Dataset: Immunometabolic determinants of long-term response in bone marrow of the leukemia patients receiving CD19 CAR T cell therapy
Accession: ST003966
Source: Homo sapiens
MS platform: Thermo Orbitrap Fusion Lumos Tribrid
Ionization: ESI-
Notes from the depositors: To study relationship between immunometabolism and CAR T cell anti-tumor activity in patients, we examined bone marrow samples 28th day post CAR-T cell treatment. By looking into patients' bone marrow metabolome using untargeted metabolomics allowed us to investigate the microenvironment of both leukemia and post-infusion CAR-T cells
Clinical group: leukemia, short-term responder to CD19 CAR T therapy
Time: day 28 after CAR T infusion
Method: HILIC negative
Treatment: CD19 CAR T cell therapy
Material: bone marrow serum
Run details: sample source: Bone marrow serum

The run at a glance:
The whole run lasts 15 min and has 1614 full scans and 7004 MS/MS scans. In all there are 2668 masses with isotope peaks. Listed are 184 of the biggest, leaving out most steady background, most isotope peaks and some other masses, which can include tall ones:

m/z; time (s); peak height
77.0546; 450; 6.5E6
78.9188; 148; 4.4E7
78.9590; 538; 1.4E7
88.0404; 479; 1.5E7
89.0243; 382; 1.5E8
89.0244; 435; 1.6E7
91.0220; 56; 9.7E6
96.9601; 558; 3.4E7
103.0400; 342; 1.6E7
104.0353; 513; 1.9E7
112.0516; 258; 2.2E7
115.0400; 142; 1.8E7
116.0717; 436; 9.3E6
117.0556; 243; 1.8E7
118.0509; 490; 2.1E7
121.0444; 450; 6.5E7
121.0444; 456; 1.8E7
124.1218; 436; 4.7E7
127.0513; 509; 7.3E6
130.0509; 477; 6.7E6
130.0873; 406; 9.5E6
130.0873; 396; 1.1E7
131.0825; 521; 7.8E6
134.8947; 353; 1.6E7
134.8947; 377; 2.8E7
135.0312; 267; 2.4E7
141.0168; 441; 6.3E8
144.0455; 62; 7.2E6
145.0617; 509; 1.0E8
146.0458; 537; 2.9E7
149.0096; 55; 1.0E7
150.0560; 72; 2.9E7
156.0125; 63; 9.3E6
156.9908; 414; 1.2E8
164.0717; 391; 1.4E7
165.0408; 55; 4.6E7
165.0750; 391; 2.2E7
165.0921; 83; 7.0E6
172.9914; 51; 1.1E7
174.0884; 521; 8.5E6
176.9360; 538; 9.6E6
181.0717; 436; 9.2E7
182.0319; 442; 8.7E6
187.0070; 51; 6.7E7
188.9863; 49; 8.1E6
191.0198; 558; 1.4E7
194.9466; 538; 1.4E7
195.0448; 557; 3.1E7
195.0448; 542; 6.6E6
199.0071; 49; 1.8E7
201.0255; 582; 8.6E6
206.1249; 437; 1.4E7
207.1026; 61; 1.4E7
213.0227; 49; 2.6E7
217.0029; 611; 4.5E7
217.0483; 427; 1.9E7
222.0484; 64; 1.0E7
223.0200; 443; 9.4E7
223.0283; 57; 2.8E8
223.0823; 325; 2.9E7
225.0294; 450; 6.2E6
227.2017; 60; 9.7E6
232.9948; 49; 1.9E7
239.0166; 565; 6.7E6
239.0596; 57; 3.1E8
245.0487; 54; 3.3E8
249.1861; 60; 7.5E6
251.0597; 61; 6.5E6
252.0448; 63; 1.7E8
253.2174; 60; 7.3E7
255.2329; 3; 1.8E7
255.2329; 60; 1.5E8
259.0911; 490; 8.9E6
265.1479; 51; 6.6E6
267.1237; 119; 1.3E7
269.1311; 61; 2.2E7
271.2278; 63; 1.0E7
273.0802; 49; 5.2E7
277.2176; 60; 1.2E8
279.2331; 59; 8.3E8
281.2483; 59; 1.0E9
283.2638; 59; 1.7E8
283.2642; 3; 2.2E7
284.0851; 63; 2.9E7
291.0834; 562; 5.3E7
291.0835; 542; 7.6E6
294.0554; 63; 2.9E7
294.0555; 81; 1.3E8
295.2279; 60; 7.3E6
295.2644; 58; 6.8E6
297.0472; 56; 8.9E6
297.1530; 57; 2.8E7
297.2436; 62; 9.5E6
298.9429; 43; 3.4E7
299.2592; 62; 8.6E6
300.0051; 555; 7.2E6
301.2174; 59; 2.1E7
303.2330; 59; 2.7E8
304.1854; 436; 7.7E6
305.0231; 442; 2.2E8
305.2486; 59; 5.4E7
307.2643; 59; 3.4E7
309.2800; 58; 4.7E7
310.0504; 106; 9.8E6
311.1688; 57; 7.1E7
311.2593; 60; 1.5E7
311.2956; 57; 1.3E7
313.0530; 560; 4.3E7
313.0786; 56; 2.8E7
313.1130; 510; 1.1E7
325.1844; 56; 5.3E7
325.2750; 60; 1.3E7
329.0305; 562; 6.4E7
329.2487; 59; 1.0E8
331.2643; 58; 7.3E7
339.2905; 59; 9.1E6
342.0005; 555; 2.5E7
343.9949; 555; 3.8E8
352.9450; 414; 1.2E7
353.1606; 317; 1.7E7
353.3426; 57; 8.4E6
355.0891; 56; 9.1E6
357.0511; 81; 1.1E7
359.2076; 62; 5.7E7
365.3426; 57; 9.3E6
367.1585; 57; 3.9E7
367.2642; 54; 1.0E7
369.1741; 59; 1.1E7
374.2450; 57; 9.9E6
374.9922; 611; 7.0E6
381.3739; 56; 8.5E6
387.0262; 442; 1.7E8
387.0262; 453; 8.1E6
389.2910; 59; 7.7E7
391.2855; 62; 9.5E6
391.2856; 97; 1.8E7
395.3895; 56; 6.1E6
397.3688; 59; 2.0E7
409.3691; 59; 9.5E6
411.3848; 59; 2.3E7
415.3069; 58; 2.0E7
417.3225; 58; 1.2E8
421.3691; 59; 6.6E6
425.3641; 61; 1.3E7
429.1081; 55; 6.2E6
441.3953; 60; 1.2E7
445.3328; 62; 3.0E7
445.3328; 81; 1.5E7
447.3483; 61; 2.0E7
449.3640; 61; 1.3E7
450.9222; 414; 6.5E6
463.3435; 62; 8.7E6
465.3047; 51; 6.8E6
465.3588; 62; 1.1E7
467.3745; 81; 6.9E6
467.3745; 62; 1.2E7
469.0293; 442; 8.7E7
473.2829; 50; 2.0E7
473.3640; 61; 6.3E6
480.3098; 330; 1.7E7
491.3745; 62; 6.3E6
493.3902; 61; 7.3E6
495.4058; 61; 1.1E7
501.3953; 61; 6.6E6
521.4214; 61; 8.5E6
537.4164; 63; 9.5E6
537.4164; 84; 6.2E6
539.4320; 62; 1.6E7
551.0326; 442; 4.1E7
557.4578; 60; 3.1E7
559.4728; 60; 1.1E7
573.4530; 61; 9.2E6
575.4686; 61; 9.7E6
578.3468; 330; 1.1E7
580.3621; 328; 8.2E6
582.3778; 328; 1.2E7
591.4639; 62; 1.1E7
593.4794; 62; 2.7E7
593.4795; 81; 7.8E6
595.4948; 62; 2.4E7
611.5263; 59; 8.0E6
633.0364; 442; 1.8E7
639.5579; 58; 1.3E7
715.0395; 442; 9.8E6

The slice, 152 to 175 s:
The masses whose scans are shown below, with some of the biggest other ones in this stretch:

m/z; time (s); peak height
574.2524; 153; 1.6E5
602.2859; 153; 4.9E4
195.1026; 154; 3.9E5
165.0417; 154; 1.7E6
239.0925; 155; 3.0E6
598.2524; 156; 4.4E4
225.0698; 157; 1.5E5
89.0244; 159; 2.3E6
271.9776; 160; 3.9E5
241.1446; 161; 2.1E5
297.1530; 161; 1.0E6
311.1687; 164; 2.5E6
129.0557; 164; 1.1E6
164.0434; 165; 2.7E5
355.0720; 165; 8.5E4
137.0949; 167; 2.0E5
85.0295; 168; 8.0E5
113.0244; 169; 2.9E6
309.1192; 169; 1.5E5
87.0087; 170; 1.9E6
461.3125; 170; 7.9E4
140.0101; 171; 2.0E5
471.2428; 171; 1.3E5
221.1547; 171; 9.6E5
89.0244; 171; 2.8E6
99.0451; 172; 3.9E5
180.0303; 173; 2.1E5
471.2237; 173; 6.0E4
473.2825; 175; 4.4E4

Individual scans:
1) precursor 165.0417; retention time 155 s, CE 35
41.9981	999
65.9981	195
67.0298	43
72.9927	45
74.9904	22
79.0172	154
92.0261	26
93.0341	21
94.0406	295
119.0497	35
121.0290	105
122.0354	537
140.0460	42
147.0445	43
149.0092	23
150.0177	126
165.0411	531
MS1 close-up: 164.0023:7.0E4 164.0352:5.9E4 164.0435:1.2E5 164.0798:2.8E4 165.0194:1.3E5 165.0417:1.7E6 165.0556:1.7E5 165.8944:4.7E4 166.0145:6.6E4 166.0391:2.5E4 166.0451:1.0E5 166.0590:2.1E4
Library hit: 3-Methylxanthine; C6H6N4O2; [M-H]-; Cn1c(=O)[nH]c(=O)c2[nH]cnc21. Stereochemistry is not determined.
Peaks: 41.9981 = CNO- cyanate; 65.9981 = C3NO- loss of C3H5N3O; 67.0298 = C3H3N2- loss of C3H2N2O2; 79.0172 = C3HN3-•; 94.0406 = C4H4N3- loss of C2HNO2; 122.0354 = C5H4N3O- loss of HNCO; 165.0411 = C6H5N4O2- (precursor)

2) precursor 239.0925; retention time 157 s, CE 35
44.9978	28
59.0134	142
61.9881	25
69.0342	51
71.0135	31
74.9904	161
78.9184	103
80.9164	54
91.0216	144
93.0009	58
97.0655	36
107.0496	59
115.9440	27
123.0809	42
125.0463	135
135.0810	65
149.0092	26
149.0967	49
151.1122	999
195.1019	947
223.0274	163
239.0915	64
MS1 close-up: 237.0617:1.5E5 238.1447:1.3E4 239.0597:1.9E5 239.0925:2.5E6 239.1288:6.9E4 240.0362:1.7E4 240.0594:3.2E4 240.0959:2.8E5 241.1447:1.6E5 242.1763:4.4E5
C12H15O5-; most likely C12H16O5 as [M-H]-. No structure assigned.
Peaks: 59.0134 = C2H3O2- loss of C10H12O3; 69.0342 = C4H5O- loss of C8H10O4; 107.0496 = C7H7O- loss of C5H8O4; 123.0809 = C8H11O- loss of C4H4O4; 135.0810 = C9H11O- loss of C3H4O4; 149.0967 = C10H13O- loss of C2H2O4; 151.1122 = C10H15O- loss of C2O4; 195.1019 = C11H15O3- loss of CO2; 239.0915 = C12H15O5- (precursor)

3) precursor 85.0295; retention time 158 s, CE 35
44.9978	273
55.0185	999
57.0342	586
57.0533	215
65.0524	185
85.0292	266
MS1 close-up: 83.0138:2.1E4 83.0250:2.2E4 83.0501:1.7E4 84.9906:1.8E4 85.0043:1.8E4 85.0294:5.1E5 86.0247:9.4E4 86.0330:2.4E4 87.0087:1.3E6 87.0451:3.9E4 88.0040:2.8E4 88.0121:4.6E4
Composition C4H5O2-; not identified further.
Peaks: 44.9978 = CHO2- loss of C3H4; 55.0185 = C3H3O- loss of CH2O; 57.0342 = C3H5O- loss of CO; 85.0292 = C4H5O2- (precursor)

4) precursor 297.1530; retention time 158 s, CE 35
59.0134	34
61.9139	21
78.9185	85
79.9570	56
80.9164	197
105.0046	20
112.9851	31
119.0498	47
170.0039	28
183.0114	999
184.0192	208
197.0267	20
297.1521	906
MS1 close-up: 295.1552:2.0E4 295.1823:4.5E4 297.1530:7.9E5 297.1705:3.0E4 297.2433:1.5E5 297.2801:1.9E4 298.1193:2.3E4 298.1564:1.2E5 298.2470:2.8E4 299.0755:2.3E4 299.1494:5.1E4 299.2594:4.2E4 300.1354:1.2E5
C16H25O3S-; most likely C16H26O3S as [M-H]-. No structure assigned. Class: Benzene and substituted derivatives.
Peaks: 119.0498 = C8H7O- loss of C8H18O2S; 183.0114 = C8H7O3S- loss of C8H18; 184.0192 = C8H8O3S-•; 297.1521 = C16H25O3S- (precursor)

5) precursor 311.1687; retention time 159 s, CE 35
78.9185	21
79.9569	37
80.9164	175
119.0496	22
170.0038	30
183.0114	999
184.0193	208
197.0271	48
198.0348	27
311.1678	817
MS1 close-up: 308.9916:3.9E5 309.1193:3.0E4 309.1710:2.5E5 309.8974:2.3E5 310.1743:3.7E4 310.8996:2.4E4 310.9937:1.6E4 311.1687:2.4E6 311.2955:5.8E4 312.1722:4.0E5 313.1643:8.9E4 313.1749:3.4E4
C17H27O3S-; most likely C17H28O3S as [M-H]-. No structure assigned. Class: Benzene and substituted derivatives.
Peaks: 183.0114 = C8H7O3S- loss of C9H20; 184.0193 = C8H8O3S-•; 197.0271 = C9H9O3S- loss of C8H18; 311.1678 = C17H27O3S- (precursor)
Ranked candidates for C17H28O3S [M-H]-: 4-undecan-3-ylbenzenesulfonic acid, CCCCCCCCC(CC)c1ccc(S(=O)(=O)O)cc1: 13%; 4-undecan-6-ylbenzenesulfonic acid, CCCCCC(CCCCC)c1ccc(S(=O)(=O)O)cc1: 11%; C11-LAS, CCCCCCC(CCCC)c1ccc(S(=O)(=O)O)cc1: 7%; 4-undecan-2-ylbenzenesulfonic acid, CCCCCCCCCC(C)c1ccc(S(=O)(=O)O)cc1: 7%; something else: 62%

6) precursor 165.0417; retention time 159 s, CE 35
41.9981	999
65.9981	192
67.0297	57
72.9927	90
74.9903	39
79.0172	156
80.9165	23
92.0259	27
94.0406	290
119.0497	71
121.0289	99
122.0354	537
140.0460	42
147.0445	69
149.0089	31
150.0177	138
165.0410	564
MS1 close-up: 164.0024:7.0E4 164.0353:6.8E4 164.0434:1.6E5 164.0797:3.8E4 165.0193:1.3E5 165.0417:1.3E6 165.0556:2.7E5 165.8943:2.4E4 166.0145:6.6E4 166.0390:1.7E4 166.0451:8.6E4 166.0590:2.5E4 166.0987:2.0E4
3-Methylxanthine, C6H6N4O2, [M-H]-, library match (level 2). SMILES Cn1c(=O)[nH]c(=O)c2[nH]cnc21. Compound class: Organoheterocyclic compounds > Imidazopyrimidines.
Peaks: 41.9981 = CNO- cyanate; 65.9981 = C3NO- loss of C3H5N3O; 67.0297 = C3H3N2- loss of C3H2N2O2; 79.0172 = C3HN3-•; 92.0259 = C4H2N3- loss of C2H3NO2; 94.0406 = C4H4N3- loss of C2HNO2; 122.0354 = C5H4N3O- loss of HNCO; 165.0410 = C6H5N4O2- (precursor)

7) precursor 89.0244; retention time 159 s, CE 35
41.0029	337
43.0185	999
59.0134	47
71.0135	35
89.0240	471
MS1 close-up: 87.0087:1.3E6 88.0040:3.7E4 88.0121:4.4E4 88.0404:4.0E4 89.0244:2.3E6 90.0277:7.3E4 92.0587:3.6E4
Composition C3H5O3-; not identified further.
Peaks: 41.0029 = C2HO- loss of CH4O2; 43.0185 = C2H3O- loss of CH2O2; 59.0134 = C2H3O2- loss of CH2O; 89.0240 = C3H5O3- (precursor)

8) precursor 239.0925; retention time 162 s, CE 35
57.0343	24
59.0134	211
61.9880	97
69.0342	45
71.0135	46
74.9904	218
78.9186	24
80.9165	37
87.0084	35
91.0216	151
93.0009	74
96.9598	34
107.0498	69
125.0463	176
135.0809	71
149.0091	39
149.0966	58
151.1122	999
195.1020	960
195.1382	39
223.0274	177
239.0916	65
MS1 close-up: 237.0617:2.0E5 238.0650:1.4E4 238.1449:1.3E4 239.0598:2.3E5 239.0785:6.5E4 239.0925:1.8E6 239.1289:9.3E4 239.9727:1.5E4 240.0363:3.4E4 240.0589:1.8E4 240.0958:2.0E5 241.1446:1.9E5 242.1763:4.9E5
C12H15O5-; most likely C12H16O5 as [M-H]-. No structure assigned.
Peaks: 59.0134 = C2H3O2- loss of C10H12O3; 69.0342 = C4H5O- loss of C8H10O4; 71.0135 = C3H3O2- loss of C9H12O3; 107.0498 = C7H7O- loss of C5H8O4; 135.0809 = C9H11O- loss of C3H4O4; 149.0966 = C10H13O- loss of C2H2O4; 151.1122 = C10H15O- loss of C2O4; 195.1020 = C11H15O3- loss of CO2; 239.0916 = C12H15O5- (precursor)

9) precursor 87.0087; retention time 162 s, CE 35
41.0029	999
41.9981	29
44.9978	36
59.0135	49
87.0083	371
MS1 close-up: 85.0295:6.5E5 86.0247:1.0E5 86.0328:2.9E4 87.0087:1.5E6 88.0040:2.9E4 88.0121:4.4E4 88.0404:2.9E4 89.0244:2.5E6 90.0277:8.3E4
Composition C3H3O3-; not identified further.
Peaks: 41.0029 = C2HO- loss of CH2O2; 59.0135 = C2H3O2- loss of CO; 87.0083 = C3H3O3- (precursor)

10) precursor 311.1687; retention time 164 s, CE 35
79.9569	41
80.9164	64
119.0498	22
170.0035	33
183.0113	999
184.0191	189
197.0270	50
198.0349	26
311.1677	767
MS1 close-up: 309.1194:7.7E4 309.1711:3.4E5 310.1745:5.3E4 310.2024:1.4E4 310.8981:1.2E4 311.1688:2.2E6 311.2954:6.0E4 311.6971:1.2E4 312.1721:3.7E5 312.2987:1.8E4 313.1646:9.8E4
C17H27O3S-; most likely C17H28O3S as [M-H]-. No structure assigned. Class: Benzene and substituted derivatives.
Peaks: 183.0113 = C8H7O3S- loss of C9H20; 184.0191 = C8H8O3S-•; 197.0270 = C9H9O3S- loss of C8H18; 311.1677 = C17H27O3S- (precursor)
Ranked candidates for C17H28O3S [M-H]-: 4-undecan-3-ylbenzenesulfonic acid, CCCCCCCCC(CC)c1ccc(S(=O)(=O)O)cc1: 13%; 4-undecan-6-ylbenzenesulfonic acid, CCCCCC(CCCCC)c1ccc(S(=O)(=O)O)cc1: 11%; C11-LAS, CCCCCCC(CCCC)c1ccc(S(=O)(=O)O)cc1: 7%; 4-undecan-2-ylbenzenesulfonic acid, CCCCCCCCCC(C)c1ccc(S(=O)(=O)O)cc1: 7%; something else: 62%

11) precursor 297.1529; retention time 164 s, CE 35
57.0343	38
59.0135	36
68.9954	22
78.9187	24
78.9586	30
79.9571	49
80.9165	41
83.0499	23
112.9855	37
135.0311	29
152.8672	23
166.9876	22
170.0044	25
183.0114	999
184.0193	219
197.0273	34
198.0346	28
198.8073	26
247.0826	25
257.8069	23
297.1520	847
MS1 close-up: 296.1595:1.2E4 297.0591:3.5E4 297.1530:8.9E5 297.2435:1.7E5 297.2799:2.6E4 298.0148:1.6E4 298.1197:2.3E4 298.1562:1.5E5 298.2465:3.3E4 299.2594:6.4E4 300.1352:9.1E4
C16H25O3S-; most likely C16H26O3S as [M-H]-. No structure assigned. Class: Benzene and substituted derivatives.
Peaks: 183.0114 = C8H7O3S- loss of C8H18; 184.0193 = C8H8O3S-•; 297.1520 = C16H25O3S- (precursor)
Ranked candidates for C16H26O3S [M-H]-: 4-decan-3-ylbenzenesulfonic acid, CCCCCCCC(CC)c1ccc(S(=O)(=O)O)cc1: 12%; 4-decan-2-ylbenzenesulfonic acid, CCCCCCCCC(C)c1ccc(S(=O)(=O)O)cc1: 7%; 4-decylbenzenesulfonic acid, CCCCCCCCCCc1ccc(S(=O)(=O)O)cc1: 5%; 4-decan-5-ylbenzenesulfonic acid, CCCCCC(CCCC)c1ccc(S(=O)(=O)O)cc1: 4%; C10-LAS, CCCCCCC(CCC)c1ccc(S(=O)(=O)O)cc1: 4%; something else: 68%

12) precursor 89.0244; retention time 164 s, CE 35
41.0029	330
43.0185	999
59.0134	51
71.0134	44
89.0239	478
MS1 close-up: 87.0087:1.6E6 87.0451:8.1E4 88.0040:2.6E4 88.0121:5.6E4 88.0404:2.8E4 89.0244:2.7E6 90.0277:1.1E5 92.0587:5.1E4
Composition C3H5O3-; not identified further.
Peaks: 41.0029 = C2HO- loss of CH4O2; 43.0185 = C2H3O- loss of CH2O2; 59.0134 = C2H3O2- loss of CH2O; 71.0134 = C3H3O2- loss of H2O; 89.0239 = C3H5O3- (precursor)

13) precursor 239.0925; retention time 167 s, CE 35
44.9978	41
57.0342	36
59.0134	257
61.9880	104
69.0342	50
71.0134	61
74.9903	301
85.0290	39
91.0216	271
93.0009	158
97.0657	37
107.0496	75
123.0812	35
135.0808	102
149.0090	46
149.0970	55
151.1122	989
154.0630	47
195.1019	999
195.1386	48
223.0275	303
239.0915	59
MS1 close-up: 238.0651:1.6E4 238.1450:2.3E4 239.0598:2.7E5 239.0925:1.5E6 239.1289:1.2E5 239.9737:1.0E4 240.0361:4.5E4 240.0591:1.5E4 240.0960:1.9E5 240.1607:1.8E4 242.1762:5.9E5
Composition C12H15O5-; not identified further.
Peaks: 44.9978 = CHO2- loss of C11H14O3; 59.0134 = C2H3O2- loss of C10H12O3; 69.0342 = C4H5O- loss of C8H10O4; 71.0134 = C3H3O2- loss of C9H12O3; 107.0496 = C7H7O- loss of C5H8O4; 135.0808 = C9H11O- loss of C3H4O4; 149.0970 = C10H13O- loss of C2H2O4; 151.1122 = C10H15O- loss of C2O4; 195.1019 = C11H15O3- loss of CO2; 239.0915 = C12H15O5- (precursor)

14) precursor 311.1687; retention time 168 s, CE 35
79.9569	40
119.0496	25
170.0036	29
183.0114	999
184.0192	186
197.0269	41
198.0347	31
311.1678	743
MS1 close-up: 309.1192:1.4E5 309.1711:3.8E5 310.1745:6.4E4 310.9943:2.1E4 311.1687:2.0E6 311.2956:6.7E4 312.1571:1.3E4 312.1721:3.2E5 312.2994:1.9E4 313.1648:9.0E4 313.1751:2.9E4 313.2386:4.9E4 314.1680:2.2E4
C17H27O3S-; most likely C17H28O3S as [M-H]-. No structure assigned. Class: Benzene and substituted derivatives.
Peaks: 183.0114 = C8H7O3S- loss of C9H20; 184.0192 = C8H8O3S-•; 197.0269 = C9H9O3S- loss of C8H18; 311.1678 = C17H27O3S- (precursor)
Ranked candidates for C17H28O3S [M-H]-: 4-undecan-3-ylbenzenesulfonic acid, CCCCCCCCC(CC)c1ccc(S(=O)(=O)O)cc1: 13%; 4-undecan-6-ylbenzenesulfonic acid, CCCCCC(CCCCC)c1ccc(S(=O)(=O)O)cc1: 11%; C11-LAS, CCCCCCC(CCCC)c1ccc(S(=O)(=O)O)cc1: 7%; 4-undecan-2-ylbenzenesulfonic acid, CCCCCCCCCC(C)c1ccc(S(=O)(=O)O)cc1: 7%; something else: 62%

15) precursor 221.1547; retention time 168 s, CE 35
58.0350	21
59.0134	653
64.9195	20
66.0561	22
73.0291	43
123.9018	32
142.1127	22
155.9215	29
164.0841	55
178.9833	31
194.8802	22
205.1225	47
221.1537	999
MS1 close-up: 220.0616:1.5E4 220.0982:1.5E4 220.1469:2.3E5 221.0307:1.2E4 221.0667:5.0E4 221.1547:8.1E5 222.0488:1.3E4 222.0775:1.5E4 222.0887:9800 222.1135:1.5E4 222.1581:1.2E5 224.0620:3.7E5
C14H21O2-; most likely C14H22O2 as [M-H]-. No structure assigned. Class: Benzene and substituted derivatives.
Peaks: 59.0134 = C2H3O2- loss of C12H18; 73.0291 = C3H5O2- loss of C11H16; 205.1225 = C13H17O2- loss of CH4; 221.1537 = C14H21O2- (precursor)
Ranked candidates for C14H22O2 [M-H]-: 2,5-Di-tert-butylhydroquinone, CC(C)(C)c1cc(O)c(C(C)(C)C)cc1O: 33%; 2,6-Di-tert-butylhydroquinone, CC(C)(C)c1cc(O)cc(C(C)(C)C)c1O: 14%; something else: 53%

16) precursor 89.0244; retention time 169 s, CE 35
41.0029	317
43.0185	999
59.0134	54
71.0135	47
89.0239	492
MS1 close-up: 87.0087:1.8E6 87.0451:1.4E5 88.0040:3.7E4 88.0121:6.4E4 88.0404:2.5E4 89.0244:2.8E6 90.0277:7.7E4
Composition C3H5O3-; not identified further.
Peaks: 41.0029 = C2HO- loss of CH4O2; 43.0185 = C2H3O- loss of CH2O2; 59.0134 = C2H3O2- loss of CH2O; 71.0135 = C3H3O2- loss of H2O; 89.0239 = C3H5O3- (precursor)

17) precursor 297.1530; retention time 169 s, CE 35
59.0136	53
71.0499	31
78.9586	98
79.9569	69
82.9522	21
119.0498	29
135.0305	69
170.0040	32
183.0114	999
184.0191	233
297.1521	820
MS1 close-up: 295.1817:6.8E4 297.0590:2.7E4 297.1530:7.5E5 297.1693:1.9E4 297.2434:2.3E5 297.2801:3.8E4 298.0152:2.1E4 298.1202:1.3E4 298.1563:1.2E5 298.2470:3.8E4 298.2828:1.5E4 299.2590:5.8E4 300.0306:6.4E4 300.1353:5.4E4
C16H25O3S-; most likely C16H26O3S as [M-H]-. No structure assigned.
Peaks: 59.0136 = C2H3O2-; 183.0114 = C8H7O3S- loss of C8H18; 184.0191 = C8H8O3S-•; 297.1521 = C16H25O3S- (precursor)
Ranked candidates for C16H26O3S [M-H]-: 4-decan-2-ylbenzenesulfonic acid, CCCCCCCCC(C)c1ccc(S(=O)(=O)O)cc1: 6%; 4-decan-3-ylbenzenesulfonic acid, CCCCCCCC(CC)c1ccc(S(=O)(=O)O)cc1: 6%; something else: 88%

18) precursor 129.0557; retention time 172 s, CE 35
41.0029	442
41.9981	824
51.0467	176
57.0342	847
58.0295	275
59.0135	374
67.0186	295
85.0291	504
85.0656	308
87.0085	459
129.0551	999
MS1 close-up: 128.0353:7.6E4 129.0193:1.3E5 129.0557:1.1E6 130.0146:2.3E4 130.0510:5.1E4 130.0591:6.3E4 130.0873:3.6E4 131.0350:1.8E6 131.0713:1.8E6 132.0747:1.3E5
Composition C6H9O3-; not identified further.
Peaks: 41.0029 = C2HO- loss of C4H8O2; 57.0342 = C3H5O- loss of C3H4O2; 59.0135 = C2H3O2- loss of C4H6O; 67.0186 = C4H3O- loss of C2H6O2; 85.0291 = C4H5O2- loss of C2H4O; 85.0656 = C5H9O- loss of CO2; 87.0085 = C3H3O3- loss of C3H6; 129.0551 = C6H9O3- (precursor)

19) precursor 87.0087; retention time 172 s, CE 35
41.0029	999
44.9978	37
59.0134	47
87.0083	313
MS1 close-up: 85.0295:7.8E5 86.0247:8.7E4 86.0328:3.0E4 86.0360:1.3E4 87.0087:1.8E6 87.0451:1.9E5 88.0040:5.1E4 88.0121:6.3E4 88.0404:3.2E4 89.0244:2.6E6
Composition C3H3O3-; not identified further.
Peaks: 41.0029 = C2HO- loss of CH2O2; 59.0134 = C2H3O2- loss of CO; 87.0083 = C3H3O3- (precursor)

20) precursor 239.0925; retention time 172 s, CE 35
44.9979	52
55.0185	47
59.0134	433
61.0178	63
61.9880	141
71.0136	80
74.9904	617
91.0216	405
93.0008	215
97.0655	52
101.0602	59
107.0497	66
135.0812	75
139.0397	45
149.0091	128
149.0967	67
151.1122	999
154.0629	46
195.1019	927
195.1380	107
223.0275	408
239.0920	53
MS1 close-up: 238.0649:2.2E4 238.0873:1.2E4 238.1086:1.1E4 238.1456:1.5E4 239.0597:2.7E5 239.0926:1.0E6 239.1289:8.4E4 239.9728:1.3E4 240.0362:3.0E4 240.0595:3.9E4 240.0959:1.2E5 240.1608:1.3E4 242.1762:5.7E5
Composition C12H15O5-; not identified further.
Peaks: 44.9979 = CHO2- loss of C11H14O3; 55.0185 = C3H3O- loss of C9H12O4; 59.0134 = C2H3O2- loss of C10H12O3; 71.0136 = C3H3O2- loss of C9H12O3; 97.0655 = C6H9O- loss of C6H6O4; 101.0602 = C5H9O2- loss of C7H6O3; 107.0497 = C7H7O- loss of C5H8O4; 135.0812 = C9H11O- loss of C3H4O4; 139.0397 = C7H7O3- loss of C5H8O2; 149.0967 = C10H13O- loss of C2H2O4; 151.1122 = C10H15O- loss of C2O4; 195.1019 = C11H15O3- loss of CO2; 239.0920 = C12H15O5- (precursor)

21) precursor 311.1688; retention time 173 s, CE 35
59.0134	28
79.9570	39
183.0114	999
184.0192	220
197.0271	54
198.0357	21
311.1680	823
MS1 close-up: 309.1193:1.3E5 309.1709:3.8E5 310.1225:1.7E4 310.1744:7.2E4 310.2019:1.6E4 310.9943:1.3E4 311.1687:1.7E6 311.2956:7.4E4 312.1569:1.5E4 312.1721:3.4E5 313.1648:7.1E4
C17H27O3S-; most likely C17H28O3S as [M-H]-. No structure assigned. Class: Benzene and substituted derivatives.
Peaks: 183.0114 = C8H7O3S- loss of C9H20; 184.0192 = C8H8O3S-•; 197.0271 = C9H9O3S- loss of C8H18; 311.1680 = C17H27O3S- (precursor)
Ranked candidates for C17H28O3S [M-H]-: 4-undecan-3-ylbenzenesulfonic acid, CCCCCCCCC(CC)c1ccc(S(=O)(=O)O)cc1: 13%; 4-undecan-6-ylbenzenesulfonic acid, CCCCCC(CCCCC)c1ccc(S(=O)(=O)O)cc1: 11%; C11-LAS, CCCCCCC(CCCC)c1ccc(S(=O)(=O)O)cc1: 7%; 4-undecan-2-ylbenzenesulfonic acid, CCCCCCCCCC(C)c1ccc(S(=O)(=O)O)cc1: 7%; something else: 62%

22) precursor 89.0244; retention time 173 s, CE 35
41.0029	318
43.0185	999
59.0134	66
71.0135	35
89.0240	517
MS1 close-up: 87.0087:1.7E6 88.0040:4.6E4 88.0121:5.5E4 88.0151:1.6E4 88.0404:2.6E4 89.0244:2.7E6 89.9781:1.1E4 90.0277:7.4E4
Composition C3H5O3-; not identified further.
Peaks: 41.0029 = C2HO- loss of CH4O2; 43.0185 = C2H3O- loss of CH2O2; 59.0134 = C2H3O2- loss of CH2O; 89.0240 = C3H5O3- (precursor)

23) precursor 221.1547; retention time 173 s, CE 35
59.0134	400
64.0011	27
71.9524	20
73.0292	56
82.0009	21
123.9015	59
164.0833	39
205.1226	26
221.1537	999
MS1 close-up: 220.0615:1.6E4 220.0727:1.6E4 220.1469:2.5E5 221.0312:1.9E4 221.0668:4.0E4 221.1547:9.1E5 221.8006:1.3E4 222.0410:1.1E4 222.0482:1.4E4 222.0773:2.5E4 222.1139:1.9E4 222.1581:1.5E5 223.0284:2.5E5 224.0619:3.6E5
C14H21O2-; most likely C14H22O2 as [M-H]-. No structure assigned. Class: Benzene and substituted derivatives.
Peaks: 59.0134 = C2H3O2- loss of C12H18; 73.0292 = C3H5O2- loss of C11H16; 205.1226 = C13H17O2- loss of CH4; 221.1537 = C14H21O2- (precursor)
Ranked candidates for C14H22O2 [M-H]-: 2,5-Di-tert-butylhydroquinone, CC(C)(C)c1cc(O)c(C(C)(C)C)cc1O: 33%; 2,6-Di-tert-butylhydroquinone, CC(C)(C)c1cc(O)cc(C(C)(C)C)c1O: 14%; something else: 53%

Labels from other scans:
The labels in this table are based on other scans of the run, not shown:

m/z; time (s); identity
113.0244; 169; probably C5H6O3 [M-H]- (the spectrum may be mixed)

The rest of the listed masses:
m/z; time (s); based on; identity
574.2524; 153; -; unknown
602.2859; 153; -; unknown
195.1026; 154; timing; probably an in-source fragment of the molecule that gives 239.0925 (C12H16O5)
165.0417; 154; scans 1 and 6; putatively 3-Methylxanthine, C6H6N4O2 [M-H]-
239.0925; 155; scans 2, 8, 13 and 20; probably C12H16O5 [M-H]-
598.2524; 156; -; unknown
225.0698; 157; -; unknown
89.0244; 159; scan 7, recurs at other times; C3H5O3- (perhaps background, or a peak's tail)
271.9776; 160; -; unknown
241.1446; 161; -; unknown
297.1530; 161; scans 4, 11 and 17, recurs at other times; probably C16H26O3S [M-H]- (perhaps background, or a peak's tail)
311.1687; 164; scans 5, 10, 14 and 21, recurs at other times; probably C17H28O3S [M-H]- (perhaps background, or a peak's tail)
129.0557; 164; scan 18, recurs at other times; C6H9O3- (perhaps background, or a peak's tail)
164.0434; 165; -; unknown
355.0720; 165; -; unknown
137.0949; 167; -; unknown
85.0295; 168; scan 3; C4H5O2-
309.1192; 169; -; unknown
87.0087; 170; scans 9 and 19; C3H3O3-
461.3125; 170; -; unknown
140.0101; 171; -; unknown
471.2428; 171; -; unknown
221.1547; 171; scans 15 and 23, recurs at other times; probably C14H22O2 [M-H]- (perhaps background, or a peak's tail)
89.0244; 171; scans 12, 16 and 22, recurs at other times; C3H5O3- (perhaps background, or a peak's tail)
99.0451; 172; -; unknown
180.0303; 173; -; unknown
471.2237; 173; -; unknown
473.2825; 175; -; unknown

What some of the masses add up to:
- At 155 s, 2 masses probably come from one molecule, C12H16O5: 239.0925 [M-H]- and 195.1026 fragment.